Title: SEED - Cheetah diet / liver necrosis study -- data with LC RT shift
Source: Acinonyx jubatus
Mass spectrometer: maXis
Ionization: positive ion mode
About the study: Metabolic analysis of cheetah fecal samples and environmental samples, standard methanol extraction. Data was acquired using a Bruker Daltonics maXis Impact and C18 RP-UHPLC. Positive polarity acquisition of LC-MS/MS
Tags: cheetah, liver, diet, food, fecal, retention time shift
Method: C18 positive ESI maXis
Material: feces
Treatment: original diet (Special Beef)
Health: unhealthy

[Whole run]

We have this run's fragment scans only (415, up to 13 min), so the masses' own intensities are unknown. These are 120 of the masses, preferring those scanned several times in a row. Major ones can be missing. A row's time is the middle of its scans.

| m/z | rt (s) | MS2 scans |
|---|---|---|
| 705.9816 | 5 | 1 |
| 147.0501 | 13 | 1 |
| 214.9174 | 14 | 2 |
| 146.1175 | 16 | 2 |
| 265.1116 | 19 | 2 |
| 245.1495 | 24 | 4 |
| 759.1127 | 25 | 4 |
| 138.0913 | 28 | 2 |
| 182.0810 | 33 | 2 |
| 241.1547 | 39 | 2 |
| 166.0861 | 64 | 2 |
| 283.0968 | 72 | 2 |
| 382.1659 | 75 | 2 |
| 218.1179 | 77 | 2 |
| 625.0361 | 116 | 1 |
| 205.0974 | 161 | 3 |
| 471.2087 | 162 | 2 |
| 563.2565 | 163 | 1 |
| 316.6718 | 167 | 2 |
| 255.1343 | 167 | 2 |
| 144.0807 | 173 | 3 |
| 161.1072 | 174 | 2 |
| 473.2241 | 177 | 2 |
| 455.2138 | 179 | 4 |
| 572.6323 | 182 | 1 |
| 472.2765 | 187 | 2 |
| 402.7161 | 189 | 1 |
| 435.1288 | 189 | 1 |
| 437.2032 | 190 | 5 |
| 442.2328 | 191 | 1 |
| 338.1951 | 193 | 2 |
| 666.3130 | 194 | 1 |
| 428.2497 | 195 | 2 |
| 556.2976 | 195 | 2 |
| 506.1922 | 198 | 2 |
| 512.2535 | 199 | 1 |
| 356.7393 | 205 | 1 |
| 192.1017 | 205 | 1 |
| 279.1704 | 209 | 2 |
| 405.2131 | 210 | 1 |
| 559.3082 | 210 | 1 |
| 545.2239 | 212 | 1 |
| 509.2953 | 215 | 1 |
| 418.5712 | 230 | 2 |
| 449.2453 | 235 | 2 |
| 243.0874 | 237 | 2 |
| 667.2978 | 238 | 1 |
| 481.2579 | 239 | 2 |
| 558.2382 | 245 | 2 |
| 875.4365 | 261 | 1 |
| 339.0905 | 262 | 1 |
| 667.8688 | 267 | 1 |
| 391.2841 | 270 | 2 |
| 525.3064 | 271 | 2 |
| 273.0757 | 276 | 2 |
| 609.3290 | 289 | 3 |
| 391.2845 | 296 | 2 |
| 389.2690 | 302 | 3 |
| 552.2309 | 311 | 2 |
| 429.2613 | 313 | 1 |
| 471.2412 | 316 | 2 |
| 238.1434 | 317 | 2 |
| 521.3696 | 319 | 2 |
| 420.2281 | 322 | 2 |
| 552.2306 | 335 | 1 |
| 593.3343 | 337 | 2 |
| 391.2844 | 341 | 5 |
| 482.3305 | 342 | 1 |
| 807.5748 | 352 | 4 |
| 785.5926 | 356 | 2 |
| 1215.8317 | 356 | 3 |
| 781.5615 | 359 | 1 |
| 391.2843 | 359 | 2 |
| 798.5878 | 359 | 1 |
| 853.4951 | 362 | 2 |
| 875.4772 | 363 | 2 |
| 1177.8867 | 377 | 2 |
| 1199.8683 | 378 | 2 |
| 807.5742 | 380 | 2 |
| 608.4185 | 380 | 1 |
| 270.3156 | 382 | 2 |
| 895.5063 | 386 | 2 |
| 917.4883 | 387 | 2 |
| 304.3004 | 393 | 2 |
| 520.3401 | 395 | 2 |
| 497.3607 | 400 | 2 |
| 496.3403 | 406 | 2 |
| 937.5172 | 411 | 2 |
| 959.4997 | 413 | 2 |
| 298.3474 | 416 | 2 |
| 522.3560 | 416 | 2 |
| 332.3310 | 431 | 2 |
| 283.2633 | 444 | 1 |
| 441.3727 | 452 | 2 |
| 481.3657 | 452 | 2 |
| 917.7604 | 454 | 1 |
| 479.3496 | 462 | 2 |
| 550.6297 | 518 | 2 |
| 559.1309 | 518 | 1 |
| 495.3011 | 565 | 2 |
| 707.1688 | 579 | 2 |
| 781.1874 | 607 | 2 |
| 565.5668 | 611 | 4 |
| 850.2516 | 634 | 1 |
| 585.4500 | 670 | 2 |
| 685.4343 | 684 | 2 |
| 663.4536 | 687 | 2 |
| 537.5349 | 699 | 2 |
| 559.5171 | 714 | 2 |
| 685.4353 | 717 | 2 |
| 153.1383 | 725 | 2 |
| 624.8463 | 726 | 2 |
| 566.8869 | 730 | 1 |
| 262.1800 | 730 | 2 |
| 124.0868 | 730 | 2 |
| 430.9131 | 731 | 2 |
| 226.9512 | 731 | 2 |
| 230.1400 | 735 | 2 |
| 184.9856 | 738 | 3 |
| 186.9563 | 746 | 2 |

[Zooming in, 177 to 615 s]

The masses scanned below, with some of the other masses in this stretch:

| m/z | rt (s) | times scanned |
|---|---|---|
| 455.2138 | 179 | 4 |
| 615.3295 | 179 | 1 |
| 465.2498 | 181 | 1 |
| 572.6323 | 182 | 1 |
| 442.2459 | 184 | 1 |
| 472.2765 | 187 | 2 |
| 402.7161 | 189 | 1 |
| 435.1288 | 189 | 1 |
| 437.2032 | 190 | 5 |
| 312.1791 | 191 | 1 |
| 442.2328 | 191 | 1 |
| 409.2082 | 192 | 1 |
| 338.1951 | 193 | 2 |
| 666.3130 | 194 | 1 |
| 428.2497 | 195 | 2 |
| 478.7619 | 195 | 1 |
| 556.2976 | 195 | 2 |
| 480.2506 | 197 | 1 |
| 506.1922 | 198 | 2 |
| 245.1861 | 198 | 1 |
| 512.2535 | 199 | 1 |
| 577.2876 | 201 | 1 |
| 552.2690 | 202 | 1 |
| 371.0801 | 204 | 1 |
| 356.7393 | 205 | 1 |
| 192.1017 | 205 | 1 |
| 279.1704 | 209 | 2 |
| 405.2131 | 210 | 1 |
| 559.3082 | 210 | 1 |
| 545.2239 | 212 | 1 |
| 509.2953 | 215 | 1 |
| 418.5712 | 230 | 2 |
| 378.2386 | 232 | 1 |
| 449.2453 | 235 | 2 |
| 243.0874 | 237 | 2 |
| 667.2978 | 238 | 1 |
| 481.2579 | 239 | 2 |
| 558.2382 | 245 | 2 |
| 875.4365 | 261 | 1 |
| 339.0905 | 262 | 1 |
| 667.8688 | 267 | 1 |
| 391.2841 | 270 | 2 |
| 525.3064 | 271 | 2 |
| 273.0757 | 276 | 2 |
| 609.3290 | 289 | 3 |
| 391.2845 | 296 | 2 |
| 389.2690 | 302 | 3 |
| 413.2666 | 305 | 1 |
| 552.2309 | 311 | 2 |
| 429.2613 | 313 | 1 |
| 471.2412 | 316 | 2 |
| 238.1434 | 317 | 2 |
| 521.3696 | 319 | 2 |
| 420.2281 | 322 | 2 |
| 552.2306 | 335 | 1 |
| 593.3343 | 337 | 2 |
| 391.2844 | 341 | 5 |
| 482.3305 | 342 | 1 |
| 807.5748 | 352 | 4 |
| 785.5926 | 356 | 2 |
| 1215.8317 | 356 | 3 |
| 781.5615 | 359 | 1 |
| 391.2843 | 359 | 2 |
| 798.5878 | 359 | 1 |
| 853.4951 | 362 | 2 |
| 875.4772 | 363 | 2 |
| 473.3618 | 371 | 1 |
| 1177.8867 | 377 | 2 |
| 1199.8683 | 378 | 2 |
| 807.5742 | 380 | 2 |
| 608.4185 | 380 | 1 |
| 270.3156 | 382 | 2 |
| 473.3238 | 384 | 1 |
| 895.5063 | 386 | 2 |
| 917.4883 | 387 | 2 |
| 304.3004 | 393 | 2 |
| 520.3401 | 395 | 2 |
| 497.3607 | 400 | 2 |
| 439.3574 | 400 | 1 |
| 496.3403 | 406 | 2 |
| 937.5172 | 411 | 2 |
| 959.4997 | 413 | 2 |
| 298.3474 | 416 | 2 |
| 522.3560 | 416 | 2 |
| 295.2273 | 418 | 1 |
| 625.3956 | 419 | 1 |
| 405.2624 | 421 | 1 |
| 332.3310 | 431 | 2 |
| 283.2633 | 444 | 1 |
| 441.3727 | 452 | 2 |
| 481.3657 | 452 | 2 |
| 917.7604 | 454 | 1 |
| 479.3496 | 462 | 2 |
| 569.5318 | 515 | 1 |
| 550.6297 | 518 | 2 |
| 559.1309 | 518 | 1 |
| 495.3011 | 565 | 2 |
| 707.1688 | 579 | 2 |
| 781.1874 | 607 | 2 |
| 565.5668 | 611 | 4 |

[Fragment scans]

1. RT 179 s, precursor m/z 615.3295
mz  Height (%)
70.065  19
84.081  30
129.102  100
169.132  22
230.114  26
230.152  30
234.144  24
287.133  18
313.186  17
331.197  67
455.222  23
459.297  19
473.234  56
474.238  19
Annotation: By mass alone: 129.102 C6H13N2O+, 84.081 C5H10N+, 70.065 C4H8N+. Commonly read as 84.081 (lysine or pipecolate immonium), 70.065 (proline immonium), though other structures fit. No confident formula. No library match.

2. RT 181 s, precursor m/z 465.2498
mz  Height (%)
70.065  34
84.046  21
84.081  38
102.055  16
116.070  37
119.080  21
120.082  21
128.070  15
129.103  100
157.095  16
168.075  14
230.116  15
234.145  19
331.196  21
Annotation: By mass alone: 129.103 C6H13N2O+, 116.070 C5H10NO2+, 102.055 C4H8NO2+, 84.081 C5H10N+, 70.065 C4H8N+. Commonly read as 84.081 (lysine or pipecolate immonium), 70.065 (proline immonium), though other structures fit. No confident formula. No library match.

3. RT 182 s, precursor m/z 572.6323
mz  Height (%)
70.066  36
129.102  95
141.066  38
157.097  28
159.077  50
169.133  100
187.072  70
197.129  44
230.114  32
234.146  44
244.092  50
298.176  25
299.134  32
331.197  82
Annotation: By mass alone: 169.133 C9H17N2O+, 159.077 C6H11N2O3+, 157.097 C7H13N2O2+, 141.066 C6H9N2O2+, 129.102 C6H13N2O+. No confident formula. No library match.

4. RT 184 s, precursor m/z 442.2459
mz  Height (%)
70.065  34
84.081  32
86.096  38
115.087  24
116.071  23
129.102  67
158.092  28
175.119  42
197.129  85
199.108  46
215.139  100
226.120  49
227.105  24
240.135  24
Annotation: By mass alone: 158.092 C6H12N3O2+, 129.102 C6H13N2O+, 86.096 C5H12N+, 84.081 C5H10N+, 70.065 C4H8N+. Commonly read as 86.096 (leucine or isoleucine immonium), 84.081 (lysine or pipecolate immonium), 70.065 (proline immonium), though other structures fit. No confident formula. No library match.

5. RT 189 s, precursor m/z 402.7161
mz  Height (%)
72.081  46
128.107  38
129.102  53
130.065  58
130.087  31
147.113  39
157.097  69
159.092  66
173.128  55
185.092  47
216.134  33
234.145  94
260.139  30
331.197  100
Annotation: By mass alone: 173.128 C8H17N2O2+, 159.092 C10H11N2+, 157.097 C7H13N2O2+, 130.065 C9H8N+, 129.102 C6H13N2O+. Commonly read as 159.092 (tryptophan immonium), 130.065 (indole methylene), though other structures fit. No confident formula. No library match.

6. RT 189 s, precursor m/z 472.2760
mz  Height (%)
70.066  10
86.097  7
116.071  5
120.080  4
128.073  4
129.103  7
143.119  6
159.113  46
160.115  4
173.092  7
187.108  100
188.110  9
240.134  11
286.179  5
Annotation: Peaks explained: 187.108 C8H15N2O3+, 159.113 C7H15N2O2+. Tentative composition C21H38N5O7+. Confidence 0.53.

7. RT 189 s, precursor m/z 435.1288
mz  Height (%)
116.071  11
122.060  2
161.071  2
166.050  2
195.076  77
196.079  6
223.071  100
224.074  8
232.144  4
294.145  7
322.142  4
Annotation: The ion is C21H23O10+. A better scan would help confirm this. Some main peaks are unassigned, so the spectrum may be mixed.

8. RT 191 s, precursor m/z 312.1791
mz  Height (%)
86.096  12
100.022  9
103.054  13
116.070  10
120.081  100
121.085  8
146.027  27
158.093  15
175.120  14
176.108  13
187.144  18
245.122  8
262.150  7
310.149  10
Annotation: By mass alone: 120.081 C8H10N+, 116.070 C5H10NO2+, 103.054 C8H7+, 86.096 C5H12N+. Commonly read as 120.081 (phenylalanine immonium), though other structures fit. No confident formula. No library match.

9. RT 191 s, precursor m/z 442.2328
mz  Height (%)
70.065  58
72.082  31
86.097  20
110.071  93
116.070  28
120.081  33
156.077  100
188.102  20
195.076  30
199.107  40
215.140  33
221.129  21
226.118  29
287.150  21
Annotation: By mass alone: 156.077 C6H10N3O2+, 120.081 C8H10N+, 116.070 C5H10NO2+, 86.097 C5H12N+, 70.065 C4H8N+. Commonly read as 120.081 (phenylalanine immonium), 86.097 (leucine or isoleucine immonium), 70.065 (proline immonium), though other structures fit. No confident formula. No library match.

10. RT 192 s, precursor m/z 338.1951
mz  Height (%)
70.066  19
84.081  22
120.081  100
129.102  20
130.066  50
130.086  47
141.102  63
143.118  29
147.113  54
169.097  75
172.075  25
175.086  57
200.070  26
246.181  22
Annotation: By mass alone: 147.113 C6H15N2O2+, 143.118 C7H15N2O+, 141.102 C7H13N2O+, 130.066 C9H8N+, 120.081 C8H10N+. Commonly read as 130.066 (indole methylene), 120.081 (phenylalanine immonium), though other structures fit. No confident formula. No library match.

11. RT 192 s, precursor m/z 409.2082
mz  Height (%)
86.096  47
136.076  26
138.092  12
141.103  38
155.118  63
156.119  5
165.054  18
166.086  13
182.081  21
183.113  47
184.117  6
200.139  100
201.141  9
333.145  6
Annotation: Assigned ions: 200.139 C9H18N3O2+, 183.113 C9H15N2O2+, 155.118 C8H15N2O+, 141.103 C7H13N2O+, 136.076 C8H10NO+, 86.096 C5H12N+. Tentatively Asn-Leu-Tyr, CC(C)CC(NC(=O)C(N)CC(N)=O)C(=O)NC(Cc1ccc(O)cc1)C(=O)O or a related isomer (C19H28N4O6, [M+H]+). Confidence 0.52. Class: Polypeptides.
Chance of each structure for C19H28N4O6 [M+H]+:
  Asn-Leu-Tyr, CC(C)CC(NC(=O)C(N)CC(N)=O)C(=O)NC(Cc1ccc(O)cc1)C(=O)O, p=0.42
  Asn-Ile-Tyr, CCC(C)C(NC(=O)C(N)CC(N)=O)C(=O)NC(Cc1ccc(O)cc1)C(=O)O, p=0.10
  other, p=0.48

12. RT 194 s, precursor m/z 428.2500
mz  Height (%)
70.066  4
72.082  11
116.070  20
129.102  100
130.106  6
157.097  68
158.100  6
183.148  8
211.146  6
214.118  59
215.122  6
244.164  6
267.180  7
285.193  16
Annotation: Assigned ions: 157.097 C7H13N2O2+, 129.102 C6H13N2O+. Tentatively CC(C)C(NC(=O)CN)C(=O)NCC(=O)NC(C(=O)N1CCCC1C(=O)O)C(C)C or a related isomer (C19H33N5O6, [M+H]+). Confidence 0.60. Class: Polypeptides.

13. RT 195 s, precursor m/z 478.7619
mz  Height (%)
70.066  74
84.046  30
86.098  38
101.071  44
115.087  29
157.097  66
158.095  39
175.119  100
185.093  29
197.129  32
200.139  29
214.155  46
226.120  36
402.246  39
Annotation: By mass alone: 157.097 C7H13N2O2+, 115.087 C5H11N2O+, 101.071 C4H9N2O+. No confident formula. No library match.

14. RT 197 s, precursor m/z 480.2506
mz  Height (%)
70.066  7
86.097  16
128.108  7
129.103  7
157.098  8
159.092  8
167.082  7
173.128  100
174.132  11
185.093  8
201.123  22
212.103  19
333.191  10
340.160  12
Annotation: By mass alone: 167.082 C8H11N2O2+, 159.092 C10H11N2+, 157.098 C7H13N2O2+, 129.103 C6H13N2O+, 86.097 C5H12N+. Commonly read as 86.097 (leucine or isoleucine immonium), though other structures fit. No confident formula. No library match.

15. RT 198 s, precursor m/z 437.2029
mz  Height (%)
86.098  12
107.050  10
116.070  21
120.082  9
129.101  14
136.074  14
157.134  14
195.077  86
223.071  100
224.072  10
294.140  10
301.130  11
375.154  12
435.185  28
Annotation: Tentative composition C20H29N4O7+. A better scan would help confirm this. Confidence 0.66.

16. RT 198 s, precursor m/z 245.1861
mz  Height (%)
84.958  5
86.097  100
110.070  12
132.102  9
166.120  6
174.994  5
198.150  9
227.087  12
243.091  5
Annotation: Tentatively H-Leu-Ile-OH, CCC(C)C(NC(=O)C(N)CC(C)C)C(=O)O or a related isomer (C12H24N2O3, [M+H]+). Confidence 0.54. Class: Carboxylic acids and derivatives. A better scan would help confirm this.

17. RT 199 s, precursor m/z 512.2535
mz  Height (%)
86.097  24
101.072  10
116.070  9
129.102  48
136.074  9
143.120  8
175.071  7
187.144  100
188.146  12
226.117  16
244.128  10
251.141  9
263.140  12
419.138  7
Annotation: By mass alone: 129.102 C6H13N2O+. No confident formula. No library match.

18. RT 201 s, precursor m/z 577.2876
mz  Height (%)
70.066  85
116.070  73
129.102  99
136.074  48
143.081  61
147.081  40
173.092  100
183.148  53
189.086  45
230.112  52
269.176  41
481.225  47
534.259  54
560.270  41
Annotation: By mass alone: 173.092 C7H13N2O3+, 129.102 C6H13N2O+. No confident formula. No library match.

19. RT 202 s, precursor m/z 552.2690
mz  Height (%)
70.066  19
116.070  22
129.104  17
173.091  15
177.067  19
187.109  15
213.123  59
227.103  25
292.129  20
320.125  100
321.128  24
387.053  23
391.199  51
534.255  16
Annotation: By mass alone: 116.070 C5H10NO2+. No confident formula. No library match.

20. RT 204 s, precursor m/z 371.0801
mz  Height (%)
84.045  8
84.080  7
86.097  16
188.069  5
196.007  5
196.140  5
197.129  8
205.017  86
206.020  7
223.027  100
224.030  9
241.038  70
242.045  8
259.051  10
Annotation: Likely metal adduct ion. Confidence 0.79.

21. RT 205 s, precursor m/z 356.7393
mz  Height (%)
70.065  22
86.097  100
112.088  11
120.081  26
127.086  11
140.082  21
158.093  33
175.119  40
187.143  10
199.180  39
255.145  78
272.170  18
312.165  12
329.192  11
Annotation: By mass alone: 140.082 C6H10N3O+, 127.086 C6H11N2O+, 120.081 C8H10N+, 70.065 C4H8N+. Commonly read as 120.081 (phenylalanine immonium), 70.065 (proline immonium), though other structures fit. No confident formula. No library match.

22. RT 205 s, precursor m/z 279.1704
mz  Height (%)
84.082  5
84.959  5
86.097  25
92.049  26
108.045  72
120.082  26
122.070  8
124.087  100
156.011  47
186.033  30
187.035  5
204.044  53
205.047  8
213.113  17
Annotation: Assigned ions: 120.082 C8H10N+, 108.045 C6H6NO+, 92.049 C6H6N+, 86.097 C5H12N+. Tentatively H-Leu-Phe-OH, CC(C)CC(N)C(=O)NC(Cc1ccccc1)C(=O)O or a related isomer (C15H22N2O3, [M+H]+). Confidence 0.56. Class: Carboxylic acids and derivatives.
Chance of each structure for C15H22N2O3 [M+H]+:
  H-Leu-Phe-OH, CC(C)CC(N)C(=O)NC(Cc1ccccc1)C(=O)O, p=0.43
  H-Ile-Phe, CCC(C)C(N)C(=O)NC(Cc1ccccc1)C(=O)O, p=0.08
  other, p=0.49

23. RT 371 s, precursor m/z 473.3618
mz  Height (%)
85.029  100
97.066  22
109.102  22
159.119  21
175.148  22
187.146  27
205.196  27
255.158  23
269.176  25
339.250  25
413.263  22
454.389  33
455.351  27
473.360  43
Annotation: Mass differences fit H2O to 455.351. The ion is C30H49O4+.

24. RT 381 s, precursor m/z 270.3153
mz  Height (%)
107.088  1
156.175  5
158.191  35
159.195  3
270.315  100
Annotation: Peaks explained: 158.191 C10H24N+, 156.175 C10H22N+. Likely Dimethyldioctylammonium, CCCCCCCC[N+](C)(C)CCCCCCCC (C18H40N, [M]+). Confidence 0.83. Class: Organonitrogen compounds.
Chance of each structure for C18H40N [M]+:
  Dimethyldioctylammonium, CCCCCCCC[N+](C)(C)CCCCCCCC, p=0.83
  other, p=0.17

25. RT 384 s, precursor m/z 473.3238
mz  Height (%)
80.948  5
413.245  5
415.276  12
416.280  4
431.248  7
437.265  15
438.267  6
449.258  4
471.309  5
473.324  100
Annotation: Likely formula C27H46O5 ([M+Na]+, ion C27H46NaO5+).

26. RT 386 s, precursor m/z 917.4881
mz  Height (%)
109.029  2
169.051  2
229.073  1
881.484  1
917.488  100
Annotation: Tentative composition C47H74NaO16+. A better scan would help confirm this.

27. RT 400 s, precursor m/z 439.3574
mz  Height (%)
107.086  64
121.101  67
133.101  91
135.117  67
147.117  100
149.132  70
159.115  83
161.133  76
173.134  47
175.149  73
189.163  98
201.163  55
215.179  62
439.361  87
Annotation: By mass alone: 161.133 C12H17+, 149.132 C11H17+, 147.117 C11H15+, 133.101 C10H13+, 121.101 C9H13+. No confident formula. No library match.

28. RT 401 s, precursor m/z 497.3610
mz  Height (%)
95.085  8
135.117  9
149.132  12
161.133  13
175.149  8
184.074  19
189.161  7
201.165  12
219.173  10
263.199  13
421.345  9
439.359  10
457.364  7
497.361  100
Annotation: By mass alone: 161.133 C12H17+, 135.117 C10H15+. No confident formula. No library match.

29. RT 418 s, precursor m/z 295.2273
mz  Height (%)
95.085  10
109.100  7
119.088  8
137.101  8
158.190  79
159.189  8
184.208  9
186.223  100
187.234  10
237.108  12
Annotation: Tentative composition C18H31O3+. A better scan would help confirm this. Some main peaks are unassigned, so the spectrum may be mixed.

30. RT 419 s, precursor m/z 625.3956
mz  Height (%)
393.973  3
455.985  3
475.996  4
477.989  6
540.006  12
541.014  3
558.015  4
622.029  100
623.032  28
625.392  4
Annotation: Tentative composition C34H57O10+. This spectrum alone may not be enough to confirm it. Some main peaks are unassigned, so the spectrum may be mixed.

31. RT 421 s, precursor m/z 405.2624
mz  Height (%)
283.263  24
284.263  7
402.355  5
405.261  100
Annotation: Tentatively misoprostol, CCCCC(C)(O)CC=CC1C(O)CC(=O)C1CCCCCCC(=O)OC (C22H38O5, [M+Na]+). Confidence 0.58.
Chance of each structure for C22H38O5 [M+Na]+:
  misoprostol, CCCCC(C)(O)CC=CC1C(O)CC(=O)C1CCCCCCC(=O)OC, p=0.58
  other, p=0.42

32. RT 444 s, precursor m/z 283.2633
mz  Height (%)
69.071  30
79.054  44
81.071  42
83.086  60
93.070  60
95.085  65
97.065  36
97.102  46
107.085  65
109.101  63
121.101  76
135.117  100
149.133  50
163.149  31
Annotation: Fragment formulas: 135.117 C10H15+, 121.101 C9H13+, 109.101 C8H13+, 107.085 C8H11+, 95.085 C7H11+, 83.086 C6H11+. Likely formula C18H34O2 ([M+H]+, ion C18H35O2+). Confidence 0.86. Class: Fatty Acyls.

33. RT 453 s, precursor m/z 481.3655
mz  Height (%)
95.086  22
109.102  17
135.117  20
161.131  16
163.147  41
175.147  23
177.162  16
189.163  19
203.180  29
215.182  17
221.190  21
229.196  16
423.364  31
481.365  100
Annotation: Fragments: 423.364 C30H47O+, 203.180 C15H23+, 163.147 C12H19+. Likely formula C30H50O3 ([M+Na]+, ion C30H50NaO3+). Confidence 0.85.

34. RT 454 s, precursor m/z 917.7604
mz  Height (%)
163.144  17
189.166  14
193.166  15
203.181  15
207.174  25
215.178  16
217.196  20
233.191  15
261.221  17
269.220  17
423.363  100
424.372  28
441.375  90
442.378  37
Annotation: Appears at about the same time as scan 33, and together they fit one molecule, C30H50O3, as [M+Na]+ there and [2M+H]+ here. That would make the ion C60H101O6+.

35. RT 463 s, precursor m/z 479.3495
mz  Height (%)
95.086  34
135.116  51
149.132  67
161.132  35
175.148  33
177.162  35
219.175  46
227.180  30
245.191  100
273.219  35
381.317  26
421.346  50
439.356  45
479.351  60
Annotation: By mass alone: 161.132 C12H17+, 149.132 C11H17+, 135.116 C10H15+, 95.086 C7H11+. No confident formula. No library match.

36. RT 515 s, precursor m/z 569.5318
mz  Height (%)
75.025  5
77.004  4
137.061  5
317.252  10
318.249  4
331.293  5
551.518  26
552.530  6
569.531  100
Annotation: Tentative composition C39H69O2+. A better scan would help confirm this.

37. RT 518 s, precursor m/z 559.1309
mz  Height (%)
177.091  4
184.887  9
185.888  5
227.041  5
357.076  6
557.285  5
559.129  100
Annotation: Tentative composition C25H27N4O7S2+. A better scan would help confirm this.

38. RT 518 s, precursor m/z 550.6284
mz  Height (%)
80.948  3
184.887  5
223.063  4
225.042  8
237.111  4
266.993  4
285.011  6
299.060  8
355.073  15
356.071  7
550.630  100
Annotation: Likely siloxane background ion. Confidence 0.95.

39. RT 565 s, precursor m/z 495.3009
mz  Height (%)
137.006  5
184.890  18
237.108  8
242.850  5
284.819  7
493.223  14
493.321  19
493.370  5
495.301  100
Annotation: Tentative composition C33H39N2O2+. A better scan would help confirm this.

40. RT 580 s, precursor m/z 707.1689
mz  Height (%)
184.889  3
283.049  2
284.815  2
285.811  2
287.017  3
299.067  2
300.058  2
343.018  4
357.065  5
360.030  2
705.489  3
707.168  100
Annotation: Likely siloxane background ion. A better scan would help confirm this. Confidence 0.93.

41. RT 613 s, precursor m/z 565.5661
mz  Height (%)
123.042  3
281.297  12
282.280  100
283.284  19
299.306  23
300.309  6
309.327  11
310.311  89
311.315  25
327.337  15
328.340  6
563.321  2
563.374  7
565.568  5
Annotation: Peaks explained: 310.311 C20H40NO+, 299.306 C18H39N2O+, 282.280 C18H36NO+. Likely N-[2-(hexadecanoylamino)ethyl]octadecanamide, CCCCCCCCCCCCCCCCCC(=O)NCCNC(=O)CCCCCCCCCCCCCCC or a close isomer (C36H72N2O2, [M+H]+). Confidence 0.73. Class: Fatty Acyls.

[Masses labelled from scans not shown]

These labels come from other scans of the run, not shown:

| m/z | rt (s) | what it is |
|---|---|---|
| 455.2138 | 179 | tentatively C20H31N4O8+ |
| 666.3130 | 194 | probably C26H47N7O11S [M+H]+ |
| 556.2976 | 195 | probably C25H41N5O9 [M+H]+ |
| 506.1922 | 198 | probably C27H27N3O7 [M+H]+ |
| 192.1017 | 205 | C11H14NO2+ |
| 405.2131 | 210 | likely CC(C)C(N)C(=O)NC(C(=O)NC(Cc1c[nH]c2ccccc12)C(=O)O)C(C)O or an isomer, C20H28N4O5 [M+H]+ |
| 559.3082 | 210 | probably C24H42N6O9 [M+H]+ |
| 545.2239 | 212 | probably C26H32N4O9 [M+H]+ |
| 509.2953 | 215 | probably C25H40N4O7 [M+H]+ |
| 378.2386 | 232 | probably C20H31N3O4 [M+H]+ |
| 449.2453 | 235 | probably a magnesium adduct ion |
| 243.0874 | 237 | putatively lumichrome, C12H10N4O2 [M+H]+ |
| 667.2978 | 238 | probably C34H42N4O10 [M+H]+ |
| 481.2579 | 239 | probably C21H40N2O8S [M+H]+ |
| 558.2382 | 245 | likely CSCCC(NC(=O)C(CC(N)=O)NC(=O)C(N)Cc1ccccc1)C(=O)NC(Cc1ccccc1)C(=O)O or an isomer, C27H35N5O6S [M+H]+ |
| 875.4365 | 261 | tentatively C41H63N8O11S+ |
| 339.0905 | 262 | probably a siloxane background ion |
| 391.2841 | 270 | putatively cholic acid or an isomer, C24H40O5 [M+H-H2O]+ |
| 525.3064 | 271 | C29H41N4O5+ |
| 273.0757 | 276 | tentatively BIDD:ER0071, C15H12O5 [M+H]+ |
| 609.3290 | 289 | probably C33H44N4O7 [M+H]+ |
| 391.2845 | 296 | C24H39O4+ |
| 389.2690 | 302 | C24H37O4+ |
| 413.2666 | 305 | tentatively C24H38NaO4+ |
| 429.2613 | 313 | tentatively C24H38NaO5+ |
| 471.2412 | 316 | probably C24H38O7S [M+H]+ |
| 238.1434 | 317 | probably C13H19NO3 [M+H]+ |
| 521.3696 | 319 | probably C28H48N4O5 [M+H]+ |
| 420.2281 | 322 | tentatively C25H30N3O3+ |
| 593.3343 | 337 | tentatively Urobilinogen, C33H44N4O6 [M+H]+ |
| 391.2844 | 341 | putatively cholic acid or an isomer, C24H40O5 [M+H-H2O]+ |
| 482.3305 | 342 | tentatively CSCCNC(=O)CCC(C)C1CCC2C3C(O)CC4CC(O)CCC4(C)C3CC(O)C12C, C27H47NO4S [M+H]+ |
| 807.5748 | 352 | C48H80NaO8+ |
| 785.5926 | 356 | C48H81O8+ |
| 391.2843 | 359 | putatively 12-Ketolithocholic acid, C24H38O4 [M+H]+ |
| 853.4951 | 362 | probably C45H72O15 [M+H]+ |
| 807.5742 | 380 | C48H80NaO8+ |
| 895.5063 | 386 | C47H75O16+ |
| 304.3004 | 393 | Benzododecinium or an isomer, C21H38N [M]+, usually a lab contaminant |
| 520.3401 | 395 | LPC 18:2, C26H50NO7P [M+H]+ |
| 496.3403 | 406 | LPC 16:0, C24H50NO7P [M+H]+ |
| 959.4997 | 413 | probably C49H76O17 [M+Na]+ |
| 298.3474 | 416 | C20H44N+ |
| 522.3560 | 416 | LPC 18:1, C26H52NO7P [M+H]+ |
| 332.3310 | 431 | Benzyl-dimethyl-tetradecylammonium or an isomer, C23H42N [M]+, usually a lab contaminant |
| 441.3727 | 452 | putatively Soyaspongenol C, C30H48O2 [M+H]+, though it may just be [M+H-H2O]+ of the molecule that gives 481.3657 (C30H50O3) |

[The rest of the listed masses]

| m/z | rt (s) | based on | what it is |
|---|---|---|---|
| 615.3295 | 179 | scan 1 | not assigned |
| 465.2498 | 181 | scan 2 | not assigned |
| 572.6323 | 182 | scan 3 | not assigned |
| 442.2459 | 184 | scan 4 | not assigned |
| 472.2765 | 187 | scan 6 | tentatively C21H38N5O7+ |
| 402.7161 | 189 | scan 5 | not assigned |
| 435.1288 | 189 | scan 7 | probably C21H23O10+ (the spectrum may be mixed) |
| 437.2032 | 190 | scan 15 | tentatively C20H29N4O7+ |
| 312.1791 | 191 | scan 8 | not assigned |
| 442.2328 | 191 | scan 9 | not assigned |
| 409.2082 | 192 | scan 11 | tentatively Asn-Leu-Tyr or an isomer, C19H28N4O6 [M+H]+ |
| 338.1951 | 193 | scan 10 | not assigned |
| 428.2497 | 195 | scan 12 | tentatively CC(C)C(NC(=O)CN)C(=O)NCC(=O)NC(C(=O)N1CCCC1C(=O)O)C(C)C or an isomer, C19H33N5O6 [M+H]+ |
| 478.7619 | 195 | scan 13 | not assigned |
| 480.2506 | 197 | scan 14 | not assigned |
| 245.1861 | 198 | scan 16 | tentatively H-Leu-Ile-OH or an isomer, C12H24N2O3 [M+H]+ |
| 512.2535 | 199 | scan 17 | not assigned |
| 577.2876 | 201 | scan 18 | not assigned |
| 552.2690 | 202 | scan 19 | not assigned |
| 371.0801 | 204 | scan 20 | probably a metal adduct ion |
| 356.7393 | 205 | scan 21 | not assigned |
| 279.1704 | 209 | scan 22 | tentatively H-Leu-Phe-OH or an isomer, C15H22N2O3 [M+H]+ |
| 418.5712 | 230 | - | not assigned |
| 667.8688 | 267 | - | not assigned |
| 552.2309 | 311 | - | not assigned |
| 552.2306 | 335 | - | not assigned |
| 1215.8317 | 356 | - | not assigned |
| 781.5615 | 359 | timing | probably [2M+H]+ of the molecule that gives 391.2843 (putatively 12-Ketolithocholic acid) |
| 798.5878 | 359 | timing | probably [2M+NH4]+ of the molecule that gives 391.2843 (putatively 12-Ketolithocholic acid) |
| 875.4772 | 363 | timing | probably [M+Na]+ of the molecule that gives 853.4951 (C45H72O15) |
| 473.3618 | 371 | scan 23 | probably C30H49O4+ |
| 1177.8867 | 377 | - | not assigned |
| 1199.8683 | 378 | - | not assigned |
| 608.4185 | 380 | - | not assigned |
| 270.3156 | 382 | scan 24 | likely Dimethyldioctylammonium, C18H40N [M]+, usually a lab contaminant |
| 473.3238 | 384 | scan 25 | probably C27H46O5 [M+Na]+ |
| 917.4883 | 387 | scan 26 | tentatively C47H74NaO16+ |
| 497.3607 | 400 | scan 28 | not assigned |
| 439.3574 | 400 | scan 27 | not assigned |
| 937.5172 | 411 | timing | probably [M+H]+ of the molecule that gives 959.4997 (C49H76O17) |
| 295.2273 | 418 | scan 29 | tentatively C18H31O3+ (the spectrum may be mixed) |
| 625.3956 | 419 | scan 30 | tentatively C34H57O10+ (the spectrum may be mixed) |
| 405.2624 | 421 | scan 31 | tentatively misoprostol, C22H38O5 [M+Na]+ |
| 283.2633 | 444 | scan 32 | probably C18H34O2 [M+H]+ |
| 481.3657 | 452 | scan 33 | probably C30H50O3 [M+Na]+ |
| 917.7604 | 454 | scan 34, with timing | probably [2M+H]+ of the molecule that gives 481.3657 (C30H50O3) |
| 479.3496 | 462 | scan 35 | not assigned |
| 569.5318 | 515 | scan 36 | tentatively C39H69O2+ |
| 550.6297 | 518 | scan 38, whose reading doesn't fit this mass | not assigned |
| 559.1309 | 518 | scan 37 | tentatively C25H27N4O7S2+ |
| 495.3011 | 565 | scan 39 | tentatively C33H39N2O2+ |
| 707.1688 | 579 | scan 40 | probably a siloxane background ion |
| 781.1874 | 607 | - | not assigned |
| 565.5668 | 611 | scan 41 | likely N-[2-(hexadecanoylamino)ethyl]octadecanamide or an isomer, C36H72N2O2 [M+H]+, usually a lab contaminant |

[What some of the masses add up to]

- At 359 s, 3 masses probably come from one molecule, putatively 12-Ketolithocholic acid (C24H38O4): 391.2843 [M+H]+, 781.5615 [2M+H]+ and 798.5878 [2M+NH4]+.
- At 362 s, 2 masses probably come from one molecule, C45H72O15: 853.4951 [M+H]+ and 875.4772 [M+Na]+.
- At 413 s, 2 masses probably come from one molecule, C49H76O17: 959.4997 [M+Na]+ and 937.5172 [M+H]+.
- At 452 s, 2 masses probably come from one molecule, C30H50O3: 481.3657 [M+Na]+ and 917.7604 [2M+H]+.